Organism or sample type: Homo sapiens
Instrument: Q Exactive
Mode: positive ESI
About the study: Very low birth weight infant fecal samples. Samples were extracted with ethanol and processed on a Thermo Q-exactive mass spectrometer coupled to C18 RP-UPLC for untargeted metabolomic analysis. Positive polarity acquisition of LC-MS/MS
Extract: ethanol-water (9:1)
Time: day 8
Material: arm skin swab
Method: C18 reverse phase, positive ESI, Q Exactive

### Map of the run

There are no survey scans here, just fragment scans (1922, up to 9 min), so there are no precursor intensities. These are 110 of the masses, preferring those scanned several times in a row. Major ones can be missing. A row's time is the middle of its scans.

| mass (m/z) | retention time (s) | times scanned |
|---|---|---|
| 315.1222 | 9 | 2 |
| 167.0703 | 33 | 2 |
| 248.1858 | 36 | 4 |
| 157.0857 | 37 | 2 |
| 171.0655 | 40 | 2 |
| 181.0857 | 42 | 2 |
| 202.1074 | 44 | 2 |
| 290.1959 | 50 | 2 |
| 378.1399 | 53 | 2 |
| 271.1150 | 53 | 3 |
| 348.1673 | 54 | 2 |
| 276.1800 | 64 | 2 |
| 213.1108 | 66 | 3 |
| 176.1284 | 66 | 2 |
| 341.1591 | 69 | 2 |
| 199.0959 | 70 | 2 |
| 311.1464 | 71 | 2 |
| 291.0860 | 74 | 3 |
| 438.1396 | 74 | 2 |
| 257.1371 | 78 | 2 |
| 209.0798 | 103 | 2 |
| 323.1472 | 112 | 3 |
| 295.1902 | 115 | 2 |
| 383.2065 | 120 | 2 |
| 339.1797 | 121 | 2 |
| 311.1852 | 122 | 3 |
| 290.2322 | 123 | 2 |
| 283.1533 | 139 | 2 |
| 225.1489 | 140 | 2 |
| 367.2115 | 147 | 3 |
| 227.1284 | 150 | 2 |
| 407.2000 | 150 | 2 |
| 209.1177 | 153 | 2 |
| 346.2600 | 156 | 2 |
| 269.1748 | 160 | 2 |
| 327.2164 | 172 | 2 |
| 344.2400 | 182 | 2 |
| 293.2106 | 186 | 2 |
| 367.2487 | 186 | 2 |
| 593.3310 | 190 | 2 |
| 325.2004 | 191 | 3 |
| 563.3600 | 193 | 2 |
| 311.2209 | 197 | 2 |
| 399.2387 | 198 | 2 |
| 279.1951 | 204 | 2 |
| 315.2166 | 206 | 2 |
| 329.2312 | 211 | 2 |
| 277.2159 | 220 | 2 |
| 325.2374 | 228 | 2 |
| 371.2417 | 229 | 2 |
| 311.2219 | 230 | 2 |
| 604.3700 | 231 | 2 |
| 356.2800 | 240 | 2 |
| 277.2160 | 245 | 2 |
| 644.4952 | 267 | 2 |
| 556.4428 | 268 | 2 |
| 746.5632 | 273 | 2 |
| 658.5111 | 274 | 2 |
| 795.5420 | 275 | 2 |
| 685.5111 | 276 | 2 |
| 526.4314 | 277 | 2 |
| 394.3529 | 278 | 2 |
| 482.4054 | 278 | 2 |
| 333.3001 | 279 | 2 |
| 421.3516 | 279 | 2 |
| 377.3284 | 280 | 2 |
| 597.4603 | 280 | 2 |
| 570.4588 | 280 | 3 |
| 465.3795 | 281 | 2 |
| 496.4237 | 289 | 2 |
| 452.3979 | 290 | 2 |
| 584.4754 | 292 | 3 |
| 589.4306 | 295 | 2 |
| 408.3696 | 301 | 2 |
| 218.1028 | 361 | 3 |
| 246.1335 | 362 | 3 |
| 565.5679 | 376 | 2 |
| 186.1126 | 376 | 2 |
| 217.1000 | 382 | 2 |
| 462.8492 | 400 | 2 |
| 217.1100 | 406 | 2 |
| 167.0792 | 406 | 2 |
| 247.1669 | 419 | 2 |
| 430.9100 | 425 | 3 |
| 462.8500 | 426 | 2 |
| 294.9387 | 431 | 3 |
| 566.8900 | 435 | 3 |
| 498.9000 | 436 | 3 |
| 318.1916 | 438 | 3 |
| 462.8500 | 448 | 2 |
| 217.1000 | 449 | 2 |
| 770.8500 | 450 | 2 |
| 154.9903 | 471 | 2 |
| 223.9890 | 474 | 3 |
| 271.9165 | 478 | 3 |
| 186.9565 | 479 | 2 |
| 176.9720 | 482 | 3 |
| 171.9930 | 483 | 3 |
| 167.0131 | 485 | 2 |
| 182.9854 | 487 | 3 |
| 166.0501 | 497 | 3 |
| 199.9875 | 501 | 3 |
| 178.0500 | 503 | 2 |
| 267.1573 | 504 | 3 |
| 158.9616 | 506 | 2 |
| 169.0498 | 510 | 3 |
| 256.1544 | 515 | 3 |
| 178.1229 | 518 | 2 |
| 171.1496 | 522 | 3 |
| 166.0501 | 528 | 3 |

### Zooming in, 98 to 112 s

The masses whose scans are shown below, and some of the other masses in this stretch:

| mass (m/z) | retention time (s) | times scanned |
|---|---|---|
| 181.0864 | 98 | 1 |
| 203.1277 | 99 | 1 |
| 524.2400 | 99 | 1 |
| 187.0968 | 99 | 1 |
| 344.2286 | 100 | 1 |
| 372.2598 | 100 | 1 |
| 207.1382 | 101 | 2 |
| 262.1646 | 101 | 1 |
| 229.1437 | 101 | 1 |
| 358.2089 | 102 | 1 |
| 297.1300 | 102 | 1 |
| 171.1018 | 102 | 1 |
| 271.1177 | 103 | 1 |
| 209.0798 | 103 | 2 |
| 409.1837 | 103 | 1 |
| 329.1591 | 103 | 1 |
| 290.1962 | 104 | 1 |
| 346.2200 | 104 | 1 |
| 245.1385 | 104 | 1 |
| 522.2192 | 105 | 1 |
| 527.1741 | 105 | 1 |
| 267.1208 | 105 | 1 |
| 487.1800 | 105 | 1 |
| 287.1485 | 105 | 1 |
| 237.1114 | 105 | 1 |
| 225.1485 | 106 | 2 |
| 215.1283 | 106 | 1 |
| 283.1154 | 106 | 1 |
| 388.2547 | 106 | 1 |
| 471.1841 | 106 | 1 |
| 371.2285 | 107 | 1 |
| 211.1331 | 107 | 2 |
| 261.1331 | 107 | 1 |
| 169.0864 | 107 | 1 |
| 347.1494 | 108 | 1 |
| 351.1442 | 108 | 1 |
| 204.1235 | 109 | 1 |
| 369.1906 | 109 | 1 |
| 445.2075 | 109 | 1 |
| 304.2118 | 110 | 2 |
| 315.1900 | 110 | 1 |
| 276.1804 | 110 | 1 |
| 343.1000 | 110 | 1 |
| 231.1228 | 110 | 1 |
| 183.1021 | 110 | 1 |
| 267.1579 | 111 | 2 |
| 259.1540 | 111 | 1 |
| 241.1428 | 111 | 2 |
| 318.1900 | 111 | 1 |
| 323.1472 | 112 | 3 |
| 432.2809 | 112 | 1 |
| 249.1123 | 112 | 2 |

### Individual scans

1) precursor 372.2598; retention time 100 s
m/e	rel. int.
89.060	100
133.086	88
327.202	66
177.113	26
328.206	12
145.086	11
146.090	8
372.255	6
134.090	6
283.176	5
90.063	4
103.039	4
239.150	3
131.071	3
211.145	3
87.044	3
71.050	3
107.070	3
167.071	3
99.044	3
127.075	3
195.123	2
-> Ion C16H38NO8+, likely [M+NH4]+ of C16H34O8; structure open. (p = 0.86). Likely class: Organooxygen compounds.
Annotated peaks:
  372.255: precursor
  327.202: C14H31O8+ loss of C2H7N
  283.176: C12H27O7+ loss of C4H11NO
  177.113: C8H17O4+
  145.086: C7H13O3+
  133.086: C6H13O3+
  89.060: C4H9O2+

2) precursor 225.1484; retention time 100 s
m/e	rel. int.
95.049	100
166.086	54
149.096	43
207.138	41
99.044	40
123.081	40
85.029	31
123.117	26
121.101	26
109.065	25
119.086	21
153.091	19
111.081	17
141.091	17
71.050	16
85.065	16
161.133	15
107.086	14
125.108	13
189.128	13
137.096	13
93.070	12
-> Ion C13H21O3+, likely [M+H]+ of C13H20O3; structure open. (p = 0.84).
Annotated peaks:
  207.138: C13H19O2+ loss of H2O
  189.128: C13H17O+ loss of 2 H2O
  161.133: C12H17+ loss of CH2O2 + H2O
  153.091: C9H13O2+ loss of C4H8O
  149.096: C10H13O+ loss of C3H8O2
  141.091: C8H13O2+ loss of C5H8O
  137.096: C9H13O+ loss of C4H8O2
  123.117: C9H15+
  119.086: C9H11+
  111.081: C7H11O+
  109.065: C7H9O+
  107.086: C8H11+
  99.044: C5H7O2+
  95.049: C6H7O+
  93.070: C7H9+
  85.065: C5H9O+
  85.029: C4H5O2+
  71.050: C4H7O+

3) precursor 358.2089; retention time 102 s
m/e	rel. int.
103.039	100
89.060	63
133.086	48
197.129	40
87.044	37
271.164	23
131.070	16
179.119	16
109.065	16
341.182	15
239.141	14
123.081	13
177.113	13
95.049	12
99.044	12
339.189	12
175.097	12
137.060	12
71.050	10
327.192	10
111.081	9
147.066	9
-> Tentative composition C15H28N5O5+. (p = 0.69).
Annotated peaks:
  341.182: C15H25N4O5+ loss of NH3
  339.189: C15H25N5O4+•
  239.141: C12H19N2O3+
  197.129: C10H17N2O2+
  179.119: C10H15N2O+
  137.060: C8H9O2+
  133.086: C6H13O3+
  131.070: C6H11O3+
  111.081: C7H11O+
  109.065: C7H9O+
  103.039: C4H7O3+
  99.044: C5H7O2+
  95.049: C6H7O+
  89.060: C4H9O2+
  87.044: C4H7O2+
  71.050: C4H7O+

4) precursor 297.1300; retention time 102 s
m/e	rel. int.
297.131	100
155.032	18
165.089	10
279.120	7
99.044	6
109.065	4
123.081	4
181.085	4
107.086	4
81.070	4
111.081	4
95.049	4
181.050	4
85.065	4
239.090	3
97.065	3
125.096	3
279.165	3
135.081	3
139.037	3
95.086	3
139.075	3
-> Ion C13H22NaO6+, likely [M+Na]+ of C13H22O6; structure open. (p = 0.85).
Annotated peaks:
  297.131: precursor
  279.120: C13H20NaO5+ loss of H2O
  239.090: C10H16NaO5+ loss of C3H6O
  181.085: C8H14NaO3+
  165.089: C8H14NaO2+
  155.032: C5H8NaO4+
  139.075: C8H11O2+
  139.037: C5H8NaO3+
  111.081: C7H11O+
  109.065: C7H9O+
  107.086: C8H11+
  99.044: C5H7O2+
  97.065: C6H9O+
  95.086: C7H11+
  95.049: C6H7O+
  85.065: C5H9O+
  81.070: C6H9+

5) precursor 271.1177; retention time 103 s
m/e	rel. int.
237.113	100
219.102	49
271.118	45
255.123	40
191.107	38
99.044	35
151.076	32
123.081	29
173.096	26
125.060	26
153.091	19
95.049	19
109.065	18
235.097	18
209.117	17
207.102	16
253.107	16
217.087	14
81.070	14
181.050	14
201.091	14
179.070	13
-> Tentative composition C13H19O6+. (p = 0.59).
Annotated peaks:
  271.118: precursor
  253.107: C13H17O5+ loss of H2O
  235.097: C13H15O4+ loss of 2 H2O
  217.087: C13H13O3+ loss of 3 H2O
  209.117: C12H17O3+ loss of CH2O3
  207.102: C12H15O3+ loss of CH2O2 + H2O
  191.107: C12H15O2+ loss of CH4O4
  181.050: C9H9O4+ loss of C4H10O2
  179.070: C10H11O3+ loss of C3H8O3
  173.096: C12H13O+
  153.091: C9H13O2+
  151.076: C9H11O2+
  125.060: C7H9O2+
  109.065: C7H9O+
  99.044: C5H7O2+
  95.049: C6H7O+
  81.070: C6H9+

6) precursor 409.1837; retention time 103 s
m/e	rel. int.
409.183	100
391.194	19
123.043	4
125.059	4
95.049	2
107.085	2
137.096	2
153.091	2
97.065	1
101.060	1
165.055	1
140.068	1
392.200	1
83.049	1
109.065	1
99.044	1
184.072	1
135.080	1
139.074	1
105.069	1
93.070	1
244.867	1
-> Low-mass fragments fit 107.085 C8H11+, 93.070 C7H9+.

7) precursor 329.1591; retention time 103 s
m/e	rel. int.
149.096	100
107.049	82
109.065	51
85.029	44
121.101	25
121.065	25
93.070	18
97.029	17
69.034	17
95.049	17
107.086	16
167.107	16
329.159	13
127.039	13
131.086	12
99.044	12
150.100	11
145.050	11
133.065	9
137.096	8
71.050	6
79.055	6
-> Ion formula C16H25O7+; adduct and structure open. (p = 1.00).
Annotated peaks:
  329.159: precursor
  167.107: C10H15O2+
  149.096: C10H13O+
  145.050: C6H9O4+
  137.096: C9H13O+
  133.065: C9H9O+
  131.086: C10H11+
  127.039: C6H7O3+
  121.065: C8H9O+
  109.065: C7H9O+
  107.086: C8H11+
  107.049: C7H7O+
  99.044: C5H7O2+
  97.029: C5H5O2+
  95.049: C6H7O+
  93.070: C7H9+
  85.029: C4H5O2+
  79.055: C6H7+
  71.050: C4H7O+
  69.034: C4H5O+

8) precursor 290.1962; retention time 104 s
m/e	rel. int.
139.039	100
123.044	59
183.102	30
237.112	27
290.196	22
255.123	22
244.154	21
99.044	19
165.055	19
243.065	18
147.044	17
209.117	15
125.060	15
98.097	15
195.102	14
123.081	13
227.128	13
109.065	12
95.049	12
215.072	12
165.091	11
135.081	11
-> Tentative composition C14H28NO5+. A better scan would help confirm this. (p = 0.74).
Annotated peaks:
  290.196: precursor
  244.154: C12H22NO4+ loss of C2H6O
  227.128: C12H19O4+
  209.117: C12H17O3+
  195.102: C11H15O3+
  147.044: C9H7O2+
  139.039: C7H7O3+
  125.060: C7H9O2+
  123.044: C7H7O2+
  109.065: C7H9O+
  99.044: C5H7O2+
  98.097: C6H12N+
  95.049: C6H7O+

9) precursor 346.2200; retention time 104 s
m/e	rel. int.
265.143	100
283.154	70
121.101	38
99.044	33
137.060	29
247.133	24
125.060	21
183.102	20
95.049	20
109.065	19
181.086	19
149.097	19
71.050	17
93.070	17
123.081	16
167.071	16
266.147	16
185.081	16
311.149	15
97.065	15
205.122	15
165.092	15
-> Tentative composition C17H32NO6+. (p = 0.59).
Annotated peaks:
  283.154: C15H23O5+
  265.143: C15H21O4+
  247.133: C15H19O3+
  185.081: C9H13O4+
  183.102: C10H15O3+
  181.086: C10H13O3+
  167.071: C9H11O3+
  165.092: C10H13O2+
  149.097: C10H13O+
  137.060: C8H9O2+
  125.060: C7H9O2+
  109.065: C7H9O+
  99.044: C5H7O2+
  97.065: C6H9O+
  95.049: C6H7O+
  93.070: C7H9+
  71.050: C4H7O+

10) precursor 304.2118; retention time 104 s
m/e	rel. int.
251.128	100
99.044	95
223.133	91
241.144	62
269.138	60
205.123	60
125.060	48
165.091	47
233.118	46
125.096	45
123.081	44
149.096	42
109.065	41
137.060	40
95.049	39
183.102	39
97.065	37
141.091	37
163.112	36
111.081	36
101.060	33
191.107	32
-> Tentative composition C15H30NO5+. This ion alone may not settle the call. (p = 0.68).
Annotated peaks:
  241.144: C13H21O4+
  223.133: C13H19O3+
  205.123: C13H17O2+
  191.107: C12H15O2+
  165.091: C10H13O2+
  163.112: C11H15O+
  149.096: C10H13O+
  141.091: C8H13O2+
  137.060: C8H9O2+
  125.060: C7H9O2+
  111.081: C7H11O+
  109.065: C7H9O+
  101.060: C5H9O2+
  99.044: C5H7O2+
  97.065: C6H9O+
  95.049: C6H7O+

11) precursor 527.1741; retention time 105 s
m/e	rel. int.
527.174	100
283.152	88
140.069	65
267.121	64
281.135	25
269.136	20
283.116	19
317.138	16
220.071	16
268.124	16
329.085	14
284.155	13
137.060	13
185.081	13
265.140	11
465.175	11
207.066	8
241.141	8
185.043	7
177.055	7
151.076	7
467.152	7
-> Tentative composition C22H32NaO13+. (p = 0.67).
Annotated peaks:
  527.174: precursor
  467.152: C20H28NaO11+ loss of C2H4O2
  465.175: C21H30NaO10+ loss of CH2O3
  329.085: C12H18NaO9+
  283.152: C13H24NaO5+
  283.116: C12H20NaO6+
  281.135: C13H22NaO5+
  269.136: C12H22NaO5+
  267.121: C12H20NaO5+
  265.140: C13H22NaO4+
  241.141: C11H22NaO4+
  220.071: C10H13NaO4+•
  207.066: C11H11O4+
  185.081: C9H13O4+
  185.043: C6H10NaO5+
  177.055: C10H9O3+
  151.076: C9H11O2+
  137.060: C8H9O2+

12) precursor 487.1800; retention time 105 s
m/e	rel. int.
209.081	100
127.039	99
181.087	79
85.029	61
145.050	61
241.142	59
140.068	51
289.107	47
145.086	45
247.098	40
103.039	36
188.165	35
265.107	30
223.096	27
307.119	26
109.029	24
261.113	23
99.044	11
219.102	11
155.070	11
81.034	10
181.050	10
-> Ion C22H31O12+, likely [M+H]+ of C22H30O12; structure open. (p = 0.86).
Annotated peaks:
  307.119: C16H19O6+
  289.107: C16H17O5+
  265.107: C14H17O5+
  261.113: C15H17O4+
  247.098: C14H15O4+
  223.096: C12H15O4+
  219.102: C13H15O3+
  209.081: C11H13O4+
  181.087: C10H13O3+
  181.050: C9H9O4+
  155.070: C8H11O3+
  145.086: C7H13O3+
  145.050: C6H9O4+
  127.039: C6H7O3+
  109.029: C6H5O2+
  103.039: C4H7O3+
  99.044: C5H7O2+
  85.029: C4H5O2+
  81.034: C5H5O+

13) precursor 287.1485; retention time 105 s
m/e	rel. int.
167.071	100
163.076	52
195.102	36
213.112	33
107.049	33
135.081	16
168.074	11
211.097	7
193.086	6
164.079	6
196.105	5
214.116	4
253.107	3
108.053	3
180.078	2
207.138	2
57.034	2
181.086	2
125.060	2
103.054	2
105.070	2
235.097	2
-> Ion C14H23O6+, likely [M+H]+ of C14H22O6; structure open. (p = 0.87).
Candidates for C14H22O6 [M+H]+, with the chance of each:
  COc1cc(CCCO)cc(OC)c1OC(CO)CO: 14%
  none of these: 86%
Annotated peaks:
  213.112: C11H17O4+ loss of C3H6O2
  211.097: C11H15O4+ loss of C3H8O2
  195.102: C11H15O3+ loss of C3H8O3
  193.086: C11H13O3+
  167.071: C9H11O3+
  107.049: C7H7O+

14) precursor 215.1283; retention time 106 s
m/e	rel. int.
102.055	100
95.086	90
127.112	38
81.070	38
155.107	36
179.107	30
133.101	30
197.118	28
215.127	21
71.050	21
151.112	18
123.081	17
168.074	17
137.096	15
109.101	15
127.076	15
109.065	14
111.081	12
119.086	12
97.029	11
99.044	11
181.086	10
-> Tentative composition C11H19O4+. (p = 0.82).
Annotated peaks:
  215.127: precursor
  197.118: C11H17O3+ loss of H2O
  181.086: C10H13O3+
  179.107: C11H15O2+ loss of 2 H2O
  155.107: C9H15O2+ loss of C2H4O2
  151.112: C10H15O+ loss of CH2O2 + H2O
  137.096: C9H13O+ loss of C2H6O3
  133.101: C10H13+
  127.112: C8H15O+ loss of C3H4O3
  127.076: C7H11O2+ loss of C4H8O2
  119.086: C9H11+
  111.081: C7H11O+
  109.101: C8H13+
  109.065: C7H9O+
  99.044: C5H7O2+
  97.029: C5H5O2+
  95.086: C7H11+
  81.070: C6H9+
  71.050: C4H7O+

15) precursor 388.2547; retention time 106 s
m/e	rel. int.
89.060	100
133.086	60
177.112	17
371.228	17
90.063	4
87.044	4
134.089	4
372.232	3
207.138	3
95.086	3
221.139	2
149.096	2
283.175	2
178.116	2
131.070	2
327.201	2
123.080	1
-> [M+NH4]+ of C16H34O9, probably Octaethylene glycol, OCCOCCOCCOCCOCCOCCOCCOCCO. (p = 0.90). Likely class: Organooxygen compounds.
Candidates for C16H34O9 [M+NH4]+, with the chance of each:
  Octaethylene glycol, OCCOCCOCCOCCOCCOCCOCCOCCO: 90%
  none of these: 10%
Annotated peaks:
  371.228: C16H35O9+ loss of NH3
  177.112: C8H17O4+ (piece *CCOCCOCCOCCO)
  133.086: C6H13O3+ (piece *CCOCCOCCO)
  89.060: C4H9O2+ (piece *CCOCCO)

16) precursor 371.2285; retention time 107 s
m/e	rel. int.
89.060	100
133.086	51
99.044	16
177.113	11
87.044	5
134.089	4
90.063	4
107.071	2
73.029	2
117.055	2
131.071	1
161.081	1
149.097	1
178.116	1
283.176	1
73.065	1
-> Appears at about the same time as scan 15, and the two masses fit one molecule, C16H34O9, as [M+NH4]+ there and [M+H]+ here. Octaethylene glycol, OCCOCCOCCOCCOCCOCCOCCOCCO; C16H34O9, [M+H]+. No standard was run. (p = 0.91). Likely class: Organooxygen compounds.
Candidates for C16H34O9 [M+H]+, with the chance of each:
  Octaethylene glycol, OCCOCCOCCOCCOCCOCCOCCOCCO: 91%
  none of these: 9%
Annotated peaks:
  177.113: C8H17O4+ (piece *CCOCCOCCOCCO)
  133.086: C6H13O3+ (piece *CCOCCOCCO)
  99.044: C5H7O2+
  89.060: C4H9O2+ (piece *CCOCCO)
  87.044: C4H7O2+

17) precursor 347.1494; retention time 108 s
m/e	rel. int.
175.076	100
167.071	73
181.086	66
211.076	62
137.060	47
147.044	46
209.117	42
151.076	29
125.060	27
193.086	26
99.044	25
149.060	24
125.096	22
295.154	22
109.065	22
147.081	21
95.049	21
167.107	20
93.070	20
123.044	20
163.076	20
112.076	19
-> Low-mass fragments fit 93.070 C7H9+.

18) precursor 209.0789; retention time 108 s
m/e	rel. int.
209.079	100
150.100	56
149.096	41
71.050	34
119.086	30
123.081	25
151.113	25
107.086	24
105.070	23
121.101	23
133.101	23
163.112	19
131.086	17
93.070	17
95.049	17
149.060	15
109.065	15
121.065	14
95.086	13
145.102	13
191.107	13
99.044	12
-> Ion C9H14NaO4+, likely [M+Na]+ of C9H14O4; structure open. This ion alone may not settle the call. (p = 0.92).
Annotated peaks:
  209.079: precursor
  149.060: C9H9O2+
  121.065: C8H9O+
  109.065: C7H9O+
  107.086: C8H11+
  105.070: C8H9+
  99.044: C5H7O2+
  95.086: C7H11+
  95.049: C6H7O+
  93.070: C7H9+
  71.050: C4H7O+

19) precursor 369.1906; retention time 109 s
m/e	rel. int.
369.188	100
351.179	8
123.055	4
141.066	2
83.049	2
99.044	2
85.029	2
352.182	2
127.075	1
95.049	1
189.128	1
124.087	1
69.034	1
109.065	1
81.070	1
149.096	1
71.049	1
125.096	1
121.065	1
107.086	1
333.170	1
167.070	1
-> Candidate ion formulas, none certain: C13H30N4O6P+, score 0.30. Precursor loses H2O to 351.179, 2 H2O to 333.170, C6H12O6 to 189.128. Low-mass fragments fit 141.066 C6H9N2O2+, 124.087 C6H10N3+, 107.086 C8H11+, 85.029 C4H5O2+, 81.070 C6H9+.

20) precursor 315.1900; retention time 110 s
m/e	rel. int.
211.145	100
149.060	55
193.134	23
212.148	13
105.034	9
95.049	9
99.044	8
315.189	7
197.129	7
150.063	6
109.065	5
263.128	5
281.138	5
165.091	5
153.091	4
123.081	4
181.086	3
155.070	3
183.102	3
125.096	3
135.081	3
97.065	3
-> Candidate ion formulas, none certain: C15H27N2O5+, score 0.62. Top candidate: [M+H]+ of C15H26N2O5. If C15H27N2O5+: fragments: 211.145 C11H19N2O2+, 197.129 C10H17N2O2+, 193.134 C11H17N2O+, 165.091 C10H13O2+, 153.091 C9H13O2+, 149.060 C9H9O2+, 109.065 C7H9O+, 105.034 C7H5O+, 99.044 C5H7O2+, 95.049 C6H7O+.

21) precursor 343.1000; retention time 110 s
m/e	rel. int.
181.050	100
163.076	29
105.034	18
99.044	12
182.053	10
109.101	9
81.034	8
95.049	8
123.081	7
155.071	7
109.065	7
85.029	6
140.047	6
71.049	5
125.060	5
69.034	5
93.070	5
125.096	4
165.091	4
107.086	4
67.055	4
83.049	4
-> Tentative composition C15H19O9+. (p = 0.67).
Candidates, with the chance of each:
  COc1cc(C(=O)OCC2OC(O)C(O)C(O)C2O)cc(OC)c1O as [M+H-H2O]+: 44%
  Benzoic acid + 1O, 2MeO, O-Hex, COc1cc(C(=O)OC2OC(CO)C(O)C(O)C2O)cc(OC)c1O as [M+H-H2O]+: 5%
  COc1cc2cc(OC)c1OC1OC(COC2=O)C(O)C(O)C1O as [M+H]+: 3%
  none of these: 48%
Annotated peaks:
  181.050: C9H9O4+
  165.091: C10H13O2+
  163.076: C10H11O2+
  155.071: C8H11O3+
  125.060: C7H9O2+
  109.101: C8H13+
  109.065: C7H9O+
  107.086: C8H11+
  105.034: C7H5O+
  99.044: C5H7O2+
  95.049: C6H7O+
  93.070: C7H9+
  85.029: C4H5O2+
  83.049: C5H7O+
  81.034: C5H5O+
  71.049: C4H7O+
  69.034: C4H5O+
  67.055: C5H7+

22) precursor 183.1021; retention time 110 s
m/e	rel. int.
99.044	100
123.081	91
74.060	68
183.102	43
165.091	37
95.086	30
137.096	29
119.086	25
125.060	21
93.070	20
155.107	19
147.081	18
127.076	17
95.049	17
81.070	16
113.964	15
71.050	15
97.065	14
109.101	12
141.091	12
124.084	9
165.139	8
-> Ion C10H15O3+, likely [M+H]+ of C10H14O3; structure open. (p = 0.89).
Annotated peaks:
  183.102: precursor
  165.091: C10H13O2+ loss of H2O
  155.107: C9H15O2+ loss of CO
  147.081: C10H11O+ loss of 2 H2O
  141.091: C8H13O2+ loss of C2H2O
  137.096: C9H13O+ loss of CH2O2
  127.076: C7H11O2+ loss of C3H4O
  125.060: C7H9O2+ loss of C3H6O
  119.086: C9H11+ loss of CH2O2 + H2O
  109.101: C8H13+ loss of C2H2O3
  99.044: C5H7O2+ loss of C5H8O
  97.065: C6H9O+ loss of C4H6O2
  95.086: C7H11+ loss of C3H4O3
  95.049: C6H7O+ loss of C4H8O2
  93.070: C7H9+ loss of C3H6O3
  81.070: C6H9+
  71.050: C4H7O+

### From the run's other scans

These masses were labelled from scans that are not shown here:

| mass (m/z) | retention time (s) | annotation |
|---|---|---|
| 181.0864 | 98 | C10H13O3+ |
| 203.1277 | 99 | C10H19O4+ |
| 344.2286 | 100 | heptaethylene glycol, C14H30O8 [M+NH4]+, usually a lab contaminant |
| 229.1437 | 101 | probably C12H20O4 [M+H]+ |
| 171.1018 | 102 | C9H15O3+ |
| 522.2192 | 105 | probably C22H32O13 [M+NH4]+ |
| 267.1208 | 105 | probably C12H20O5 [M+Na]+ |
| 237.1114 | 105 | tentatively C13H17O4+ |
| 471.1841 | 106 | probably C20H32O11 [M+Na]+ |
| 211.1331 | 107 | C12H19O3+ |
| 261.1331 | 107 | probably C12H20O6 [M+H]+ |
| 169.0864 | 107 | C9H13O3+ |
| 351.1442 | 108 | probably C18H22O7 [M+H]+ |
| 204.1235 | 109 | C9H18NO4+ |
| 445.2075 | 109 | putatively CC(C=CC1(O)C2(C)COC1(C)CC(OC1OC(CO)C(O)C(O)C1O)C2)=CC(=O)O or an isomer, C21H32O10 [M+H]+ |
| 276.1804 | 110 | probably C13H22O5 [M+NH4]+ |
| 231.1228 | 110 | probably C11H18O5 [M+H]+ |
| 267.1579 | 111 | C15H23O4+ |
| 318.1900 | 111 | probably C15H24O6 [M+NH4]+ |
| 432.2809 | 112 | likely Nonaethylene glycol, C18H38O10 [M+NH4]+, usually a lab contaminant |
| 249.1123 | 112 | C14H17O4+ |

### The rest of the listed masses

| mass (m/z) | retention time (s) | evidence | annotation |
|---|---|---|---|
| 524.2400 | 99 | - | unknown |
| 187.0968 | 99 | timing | probably [M+H]+ of the molecule that gives 209.0798 (C9H14O4) |
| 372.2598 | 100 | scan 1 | probably C16H34O8 [M+NH4]+ |
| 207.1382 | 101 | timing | probably [M+H-H2O]+ of the molecule that gives 225.1485 (C13H20O3) |
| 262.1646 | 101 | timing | probably [M+NH4]+ of the molecule that gives 267.1208 (C12H20O5) |
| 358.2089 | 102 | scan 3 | tentatively C15H28N5O5+ |
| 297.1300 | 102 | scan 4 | probably C13H22O6 [M+Na]+ |
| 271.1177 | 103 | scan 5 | tentatively C13H19O6+ |
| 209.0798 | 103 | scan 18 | probably C9H14O4 [M+Na]+ |
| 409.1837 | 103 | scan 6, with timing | probably [M+K]+ of the molecule that gives 371.2285 (Octaethylene glycol), usually a lab contaminant |
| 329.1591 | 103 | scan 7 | C16H25O7+ |
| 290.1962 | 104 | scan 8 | tentatively C14H28NO5+ |
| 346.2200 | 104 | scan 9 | tentatively C17H32NO6+ |
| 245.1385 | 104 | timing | probably [M+H]+ of the molecule that gives 267.1208 (C12H20O5) |
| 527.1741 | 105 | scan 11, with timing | probably [M+Na]+ of the molecule that gives 522.2192 (C22H32O13) |
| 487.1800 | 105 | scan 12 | probably C22H30O12 [M+H]+ |
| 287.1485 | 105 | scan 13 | probably C14H22O6 [M+H]+ |
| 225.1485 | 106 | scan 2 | probably C13H20O3 [M+H]+ |
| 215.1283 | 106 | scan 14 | tentatively C11H19O4+ |
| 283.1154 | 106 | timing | probably [M+Na]+ of the molecule that gives 261.1331 (C12H20O6) |
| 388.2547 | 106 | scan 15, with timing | probably [M+NH4]+ of the molecule that gives 371.2285 (Octaethylene glycol), usually a lab contaminant |
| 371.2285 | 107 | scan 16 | Octaethylene glycol, C16H34O9 [M+H]+, usually a lab contaminant |
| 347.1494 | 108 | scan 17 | unknown |
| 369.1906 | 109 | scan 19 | unknown |
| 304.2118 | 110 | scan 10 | tentatively C15H30NO5+ |
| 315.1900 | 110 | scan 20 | unknown |
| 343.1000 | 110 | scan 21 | tentatively C15H19O9+ |
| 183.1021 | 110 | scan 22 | probably C10H14O3 [M+H]+ |
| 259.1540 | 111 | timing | probably [M+H]+ of the molecule that gives 276.1804 (C13H22O5) |
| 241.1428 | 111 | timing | probably [M+H-H2O]+ of the molecule that gives 276.1804 (C13H22O5) |
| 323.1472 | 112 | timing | probably [M+Na]+ of the molecule that gives 318.1900 (C15H24O6) |

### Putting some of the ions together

- At 103 s, 2 masses probably come from one molecule, C9H14O4: 209.0798 [M+Na]+ and 187.0968 [M+H]+.
- At 105 s, 2 masses probably come from one molecule, C22H32O13: 522.2192 [M+NH4]+ and 527.1741 [M+Na]+.
- At 105 s, 3 masses probably come from one molecule, C12H20O5: 267.1208 [M+Na]+, 245.1385 [M+H]+ and 262.1646 [M+NH4]+.
- At 106 s, 2 masses probably come from one molecule, C13H20O3: 225.1485 [M+H]+ and 207.1382 [M+H-H2O]+.
- At 107 s, 3 masses probably come from one molecule, Octaethylene glycol (C16H34O9), usually a lab contaminant: 371.2285 [M+H]+, 388.2547 [M+NH4]+ and 409.1837 [M+K]+.
- At 107 s, 2 masses probably come from one molecule, C12H20O6: 261.1331 [M+H]+ and 283.1154 [M+Na]+.
- At 110 s, 3 masses probably come from one molecule, C13H22O5: 276.1804 [M+NH4]+, 259.1540 [M+H]+ and 241.1428 [M+H-H2O]+.
- At 111 s, 2 masses probably come from one molecule, C15H24O6: 318.1900 [M+NH4]+ and 323.1472 [M+Na]+.